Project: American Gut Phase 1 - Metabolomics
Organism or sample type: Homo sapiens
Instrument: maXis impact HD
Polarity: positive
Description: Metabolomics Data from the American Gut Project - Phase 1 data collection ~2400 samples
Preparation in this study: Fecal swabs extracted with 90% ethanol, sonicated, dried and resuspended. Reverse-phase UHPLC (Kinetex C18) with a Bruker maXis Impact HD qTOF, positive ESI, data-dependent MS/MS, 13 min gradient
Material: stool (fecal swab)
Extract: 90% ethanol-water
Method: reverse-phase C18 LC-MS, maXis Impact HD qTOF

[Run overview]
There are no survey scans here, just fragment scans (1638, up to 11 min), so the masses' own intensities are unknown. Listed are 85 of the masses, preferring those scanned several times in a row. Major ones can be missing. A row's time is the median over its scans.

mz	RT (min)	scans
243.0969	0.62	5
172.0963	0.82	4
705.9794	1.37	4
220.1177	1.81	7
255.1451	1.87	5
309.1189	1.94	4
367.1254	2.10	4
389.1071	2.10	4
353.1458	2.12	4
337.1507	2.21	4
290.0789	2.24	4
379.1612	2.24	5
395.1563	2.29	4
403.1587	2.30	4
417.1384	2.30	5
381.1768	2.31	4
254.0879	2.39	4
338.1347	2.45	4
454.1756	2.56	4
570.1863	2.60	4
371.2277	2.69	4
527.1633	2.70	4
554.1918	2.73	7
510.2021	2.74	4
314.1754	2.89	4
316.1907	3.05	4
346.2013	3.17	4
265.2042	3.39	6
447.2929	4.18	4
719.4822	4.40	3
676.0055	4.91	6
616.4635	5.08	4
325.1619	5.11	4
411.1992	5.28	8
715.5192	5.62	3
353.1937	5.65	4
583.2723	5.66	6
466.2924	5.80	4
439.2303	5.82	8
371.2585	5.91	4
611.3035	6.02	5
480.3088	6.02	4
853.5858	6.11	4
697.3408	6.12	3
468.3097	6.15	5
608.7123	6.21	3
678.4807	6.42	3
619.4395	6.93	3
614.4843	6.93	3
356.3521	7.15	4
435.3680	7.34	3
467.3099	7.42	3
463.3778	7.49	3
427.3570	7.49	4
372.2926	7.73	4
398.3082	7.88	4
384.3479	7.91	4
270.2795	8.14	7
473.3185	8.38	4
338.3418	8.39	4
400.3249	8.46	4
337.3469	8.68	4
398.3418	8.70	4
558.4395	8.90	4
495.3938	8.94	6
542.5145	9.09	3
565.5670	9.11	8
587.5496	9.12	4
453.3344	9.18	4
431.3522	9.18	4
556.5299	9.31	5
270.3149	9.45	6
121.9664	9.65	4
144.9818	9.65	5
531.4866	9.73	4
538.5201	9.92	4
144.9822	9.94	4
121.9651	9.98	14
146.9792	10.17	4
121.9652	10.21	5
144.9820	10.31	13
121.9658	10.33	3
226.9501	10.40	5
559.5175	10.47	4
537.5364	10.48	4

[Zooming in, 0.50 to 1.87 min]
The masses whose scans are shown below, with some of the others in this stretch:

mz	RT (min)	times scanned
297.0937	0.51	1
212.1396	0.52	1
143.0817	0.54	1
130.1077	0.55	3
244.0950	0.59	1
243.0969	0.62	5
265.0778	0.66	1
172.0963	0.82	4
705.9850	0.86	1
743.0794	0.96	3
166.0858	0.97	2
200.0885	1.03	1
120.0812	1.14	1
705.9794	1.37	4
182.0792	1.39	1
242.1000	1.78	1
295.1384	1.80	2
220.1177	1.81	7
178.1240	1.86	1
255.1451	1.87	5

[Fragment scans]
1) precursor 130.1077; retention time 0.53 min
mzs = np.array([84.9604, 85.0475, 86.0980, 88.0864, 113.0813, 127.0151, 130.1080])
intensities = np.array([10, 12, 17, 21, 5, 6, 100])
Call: Neutral losses: NH3 to 113.0813. Low-mass fragments fit 113.0813 C4H9N4+, 88.0864 C3H10N3+. No formula scored well. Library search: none.

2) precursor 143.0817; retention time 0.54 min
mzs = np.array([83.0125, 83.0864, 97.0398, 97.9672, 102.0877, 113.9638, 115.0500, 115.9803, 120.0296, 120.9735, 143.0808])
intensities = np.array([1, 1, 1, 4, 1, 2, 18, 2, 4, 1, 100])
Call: Likely formula C6H10N2O2 ([M+H]+, ion C6H11N2O2+). Confidence 0.92.
Fragment ions:
  143.0808 precursor
  115.0500 C4H7N2O2+
  97.0398 C4H5N2O+
  83.0125 C4H3O2+
Chance of each structure for C6H10N2O2 [M+H]+:
  4-ethoxy-3-methyl-2H-1,2,6-oxadiazine, CCOC1=C(C)NON=C1 (0.14)
  not listed (0.86)

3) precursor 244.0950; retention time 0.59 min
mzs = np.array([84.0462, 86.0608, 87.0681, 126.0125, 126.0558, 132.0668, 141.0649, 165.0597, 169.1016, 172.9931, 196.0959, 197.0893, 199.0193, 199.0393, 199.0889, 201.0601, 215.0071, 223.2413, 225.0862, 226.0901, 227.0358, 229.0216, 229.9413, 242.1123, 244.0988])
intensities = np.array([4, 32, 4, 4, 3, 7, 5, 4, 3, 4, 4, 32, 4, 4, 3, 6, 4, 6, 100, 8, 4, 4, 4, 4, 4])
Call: Low-mass fragments fit 86.0608 C4H8NO+. No formula scored well. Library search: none.

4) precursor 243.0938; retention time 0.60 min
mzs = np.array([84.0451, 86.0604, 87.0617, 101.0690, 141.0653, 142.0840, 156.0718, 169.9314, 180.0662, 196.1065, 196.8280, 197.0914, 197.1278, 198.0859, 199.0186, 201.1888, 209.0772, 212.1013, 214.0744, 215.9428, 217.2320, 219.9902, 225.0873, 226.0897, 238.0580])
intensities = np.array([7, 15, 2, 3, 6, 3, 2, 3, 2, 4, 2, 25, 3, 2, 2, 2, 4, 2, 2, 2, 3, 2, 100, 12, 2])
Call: Low-mass fragments fit 86.0604 C4H8NO+. No formula scored well. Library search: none.

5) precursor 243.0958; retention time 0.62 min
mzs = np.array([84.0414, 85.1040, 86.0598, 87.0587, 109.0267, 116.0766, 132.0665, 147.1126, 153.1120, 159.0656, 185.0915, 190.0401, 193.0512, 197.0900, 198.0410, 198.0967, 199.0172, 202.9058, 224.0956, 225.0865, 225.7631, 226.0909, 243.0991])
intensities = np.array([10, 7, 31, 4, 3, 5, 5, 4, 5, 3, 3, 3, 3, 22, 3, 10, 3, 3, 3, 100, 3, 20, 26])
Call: Neutral losses: CH2O2 to 197.0900. Low-mass fragments fit 86.0598 C4H8NO+. No formula scored well. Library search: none.

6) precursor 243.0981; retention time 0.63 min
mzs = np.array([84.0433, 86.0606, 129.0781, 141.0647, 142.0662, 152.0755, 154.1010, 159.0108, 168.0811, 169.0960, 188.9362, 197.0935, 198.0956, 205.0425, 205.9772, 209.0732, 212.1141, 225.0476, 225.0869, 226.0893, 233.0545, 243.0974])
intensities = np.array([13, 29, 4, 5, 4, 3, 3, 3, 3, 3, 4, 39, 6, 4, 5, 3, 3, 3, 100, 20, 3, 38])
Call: Best ion formula, uncertain: C10H15N2O5+. Another ion of the same compound would help confirm this. Confidence 0.69.
Fragment ions:
  243.0974 precursor
  225.0869 C10H13N2O4+
  141.0647 C6H9N2O2+
  86.0606 C4H8NO+
  84.0433 C4H6NO+

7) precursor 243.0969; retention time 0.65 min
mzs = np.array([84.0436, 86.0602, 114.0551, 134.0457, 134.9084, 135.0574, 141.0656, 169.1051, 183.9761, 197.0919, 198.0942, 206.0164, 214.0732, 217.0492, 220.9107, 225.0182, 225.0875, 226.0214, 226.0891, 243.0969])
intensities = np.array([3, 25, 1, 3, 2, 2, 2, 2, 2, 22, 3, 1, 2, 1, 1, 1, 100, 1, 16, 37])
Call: Likely formula C10H14N2O5 ([M+H]+, ion C10H15N2O5+). Confidence 0.96. Likely class: Carboxylic acids and derivatives.
Fragment ions:
  243.0969 precursor
  225.0875 C10H13N2O4+
  197.0919 C9H13N2O3+
  86.0602 C4H8NO+
Chance of each structure for C10H14N2O5 [M+H]+:
  O=C(O)CCC1NC(=O)C2CC(O)CN2C1=O (in silico) (0.21)
  not listed (0.79)

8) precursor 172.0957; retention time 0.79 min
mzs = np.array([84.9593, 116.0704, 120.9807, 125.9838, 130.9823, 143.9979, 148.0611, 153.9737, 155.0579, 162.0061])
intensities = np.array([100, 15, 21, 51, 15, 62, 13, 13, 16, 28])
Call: Best ion formula, uncertain: C8H14NO3+. This scan alone may not settle the call. Some main peaks are unassigned, so the spectrum may be mixed.

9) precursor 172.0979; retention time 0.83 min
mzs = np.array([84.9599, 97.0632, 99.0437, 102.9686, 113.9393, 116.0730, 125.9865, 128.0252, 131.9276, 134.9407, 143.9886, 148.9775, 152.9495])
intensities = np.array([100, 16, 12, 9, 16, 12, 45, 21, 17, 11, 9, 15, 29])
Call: Best ion formula, uncertain: C8H14NO3+. This scan alone may not settle the call. Some main peaks are unassigned, so the spectrum may be mixed.

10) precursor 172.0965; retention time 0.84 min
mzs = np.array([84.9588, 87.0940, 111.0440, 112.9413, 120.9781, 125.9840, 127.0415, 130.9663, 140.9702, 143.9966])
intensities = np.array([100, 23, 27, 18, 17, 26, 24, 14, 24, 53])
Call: Best ion formula, uncertain: C8H14NO3+. Some main peaks are unassigned, so the spectrum may be mixed.

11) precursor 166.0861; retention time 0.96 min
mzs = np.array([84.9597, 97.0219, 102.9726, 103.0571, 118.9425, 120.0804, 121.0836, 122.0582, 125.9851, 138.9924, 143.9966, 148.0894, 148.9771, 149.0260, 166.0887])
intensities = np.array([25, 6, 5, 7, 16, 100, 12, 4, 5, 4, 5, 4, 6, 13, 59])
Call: Neutral losses: CH2O2 to 120.0804. Low-mass fragments fit 120.0804 C8H10N+. Commonly read as 120.0804 (phenylalanine immonium), though other structures fit. Candidate ion formulas, none certain: C9H12NO2+ 0.09. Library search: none.

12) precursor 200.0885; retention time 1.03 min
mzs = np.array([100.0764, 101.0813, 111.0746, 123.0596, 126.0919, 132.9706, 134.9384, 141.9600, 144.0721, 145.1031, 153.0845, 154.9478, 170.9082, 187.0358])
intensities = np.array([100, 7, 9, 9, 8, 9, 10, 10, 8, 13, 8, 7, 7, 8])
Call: Low-mass fragments fit 100.0764 C5H10NO+. No formula scored well. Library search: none.

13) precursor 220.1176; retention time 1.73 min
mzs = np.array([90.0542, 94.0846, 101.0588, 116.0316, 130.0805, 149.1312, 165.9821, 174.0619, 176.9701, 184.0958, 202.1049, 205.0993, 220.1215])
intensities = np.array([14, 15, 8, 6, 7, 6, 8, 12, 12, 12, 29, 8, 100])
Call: Neutral losses: 2 H2O to 184.0958. Low-mass fragments fit 90.0542 C3H8NO2+. No formula scored well. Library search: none.

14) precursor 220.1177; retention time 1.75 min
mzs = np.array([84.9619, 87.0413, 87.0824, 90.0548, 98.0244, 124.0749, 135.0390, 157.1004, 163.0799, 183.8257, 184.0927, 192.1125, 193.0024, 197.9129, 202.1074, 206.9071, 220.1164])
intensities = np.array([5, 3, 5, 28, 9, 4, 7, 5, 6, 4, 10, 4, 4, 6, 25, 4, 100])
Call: Likely formula C9H17NO5 ([M+H]+, ion C9H18NO5+). Confidence 0.85.
Fragment ions:
  220.1164 precursor
  202.1074 C9H16NO4+
  124.0749 C7H10NO+
  98.0244 C4H4NO2+
  90.0548 C3H8NO2+
Chance of each structure for C9H17NO5 [M+H]+:
  pantothenic acid, CC(C)(CO)C(O)C(=O)NCCC(=O)O (0.43)
  not listed (0.57)

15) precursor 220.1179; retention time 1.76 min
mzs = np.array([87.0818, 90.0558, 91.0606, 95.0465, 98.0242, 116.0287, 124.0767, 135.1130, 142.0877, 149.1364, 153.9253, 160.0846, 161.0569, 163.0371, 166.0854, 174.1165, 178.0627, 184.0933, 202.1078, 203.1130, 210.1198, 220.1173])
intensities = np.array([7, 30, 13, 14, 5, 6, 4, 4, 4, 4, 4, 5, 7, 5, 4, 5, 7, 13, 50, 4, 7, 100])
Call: Likely formula C9H17NO5 ([M+H]+, ion C9H18NO5+). Confidence 0.88.
Fragment ions:
  220.1173 precursor
  202.1078 C9H16NO4+
  166.0854 C9H12NO2+
  98.0242 C4H4NO2+
  90.0558 C3H8NO2+
Chance of each structure for C9H17NO5 [M+H]+:
  pantothenic acid, CC(C)(CO)C(O)C(=O)NCCC(=O)O (0.43)
  not listed (0.57)

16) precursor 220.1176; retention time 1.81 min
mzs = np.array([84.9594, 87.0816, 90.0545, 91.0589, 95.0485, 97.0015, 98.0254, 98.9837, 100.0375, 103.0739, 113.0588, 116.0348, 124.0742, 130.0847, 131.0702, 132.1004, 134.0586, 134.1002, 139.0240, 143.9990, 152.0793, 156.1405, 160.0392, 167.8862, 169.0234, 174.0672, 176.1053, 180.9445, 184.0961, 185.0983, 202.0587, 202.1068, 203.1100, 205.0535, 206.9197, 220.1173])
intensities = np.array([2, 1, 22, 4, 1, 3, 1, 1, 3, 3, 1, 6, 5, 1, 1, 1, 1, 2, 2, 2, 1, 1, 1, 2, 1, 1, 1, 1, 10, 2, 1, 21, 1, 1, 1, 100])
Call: [M+H]+ of C9H17NO5, probably pantothenic acid, CC(C)(CO)C(O)C(=O)NCCC(=O)O. Confidence 0.86. Likely class: Organooxygen compounds. This scan alone may not settle the call.
Fragment ions:
  220.1173 precursor
  202.1068 C9H16NO4+
  184.0961 C9H14NO3+
  131.0702 C6H11O3+ (piece *C(=O)C(O)C(C)(C)CO)
  116.0348 C4H6NO3+ (piece *C(=O)NCCC(=O)O)
  113.0588 C6H9O2+
  95.0485 C6H7O+
  90.0545 C3H8NO2+
Chance of each structure for C9H17NO5 [M+H]+:
  pantothenic acid, CC(C)(CO)C(O)C(=O)NCCC(=O)O (0.86)
  not listed (0.14)

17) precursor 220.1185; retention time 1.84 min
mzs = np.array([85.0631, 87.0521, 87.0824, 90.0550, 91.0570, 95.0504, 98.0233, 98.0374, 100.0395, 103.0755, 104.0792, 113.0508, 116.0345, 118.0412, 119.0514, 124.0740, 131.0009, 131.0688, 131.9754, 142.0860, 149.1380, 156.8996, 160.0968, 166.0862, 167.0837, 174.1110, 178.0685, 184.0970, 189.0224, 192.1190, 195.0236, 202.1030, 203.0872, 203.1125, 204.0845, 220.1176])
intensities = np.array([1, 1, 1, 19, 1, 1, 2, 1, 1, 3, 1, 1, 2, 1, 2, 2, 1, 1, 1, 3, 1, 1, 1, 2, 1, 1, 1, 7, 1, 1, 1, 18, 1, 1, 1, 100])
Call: C9H17NO5, seen as [M+H]+; assigned to pantothenic acid, CC(C)(CO)C(O)C(=O)NCCC(=O)O. Confidence 0.91.
Fragment ions:
  220.1176 precursor
  184.0970 C9H14NO3+
  166.0862 C9H12NO2+
  160.0968 C7H14NO3+ (piece *CNC(=O)C(O)C(C)(C)CO)
  142.0860 C7H12NO2+
  116.0345 C4H6NO3+ (piece *C(=O)NCCC(=O)O)
  103.0755 C5H11O2+ (piece *C(O)C(C)(C)CO)
  100.0395 C4H6NO2+
  98.0233 C4H4NO2+
  90.0550 C3H8NO2+
Chance of each structure for C9H17NO5 [M+H]+:
  pantothenic acid, CC(C)(CO)C(O)C(=O)NCCC(=O)O (0.91)
  not listed (0.09)

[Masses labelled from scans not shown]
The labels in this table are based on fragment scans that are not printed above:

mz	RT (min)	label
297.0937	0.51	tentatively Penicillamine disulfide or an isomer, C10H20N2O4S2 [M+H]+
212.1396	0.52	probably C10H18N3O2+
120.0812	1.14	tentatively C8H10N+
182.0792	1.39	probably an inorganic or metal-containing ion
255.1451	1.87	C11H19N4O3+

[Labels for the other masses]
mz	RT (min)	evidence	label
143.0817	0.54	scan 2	probably C6H10N2O2 [M+H]+
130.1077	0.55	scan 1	unknown
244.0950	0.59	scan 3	unknown
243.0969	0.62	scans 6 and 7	probably C10H14N2O5 [M+H]+
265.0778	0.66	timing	probably [M+Na]+ of the molecule that gives 243.0969 (C10H14N2O5)
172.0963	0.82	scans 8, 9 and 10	tentatively C8H14NO3+ (the spectrum may be mixed)
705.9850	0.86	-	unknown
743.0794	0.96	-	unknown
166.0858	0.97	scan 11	unknown
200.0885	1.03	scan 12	unknown
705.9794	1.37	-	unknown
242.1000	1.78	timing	probably [M+Na]+ of the molecule that gives 220.1177 (likely pantothenic acid)
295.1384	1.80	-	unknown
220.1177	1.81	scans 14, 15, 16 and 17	likely pantothenic acid, C9H17NO5 [M+H]+
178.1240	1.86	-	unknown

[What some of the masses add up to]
- At 0.62 min, 2 masses probably come from one molecule, C10H14N2O5: 243.0969 [M+H]+ and 265.0778 [M+Na]+.
- At 1.81 min, 2 masses probably come from one molecule, likely pantothenic acid (C9H17NO5): 220.1177 [M+H]+ and 242.1000 [M+Na]+.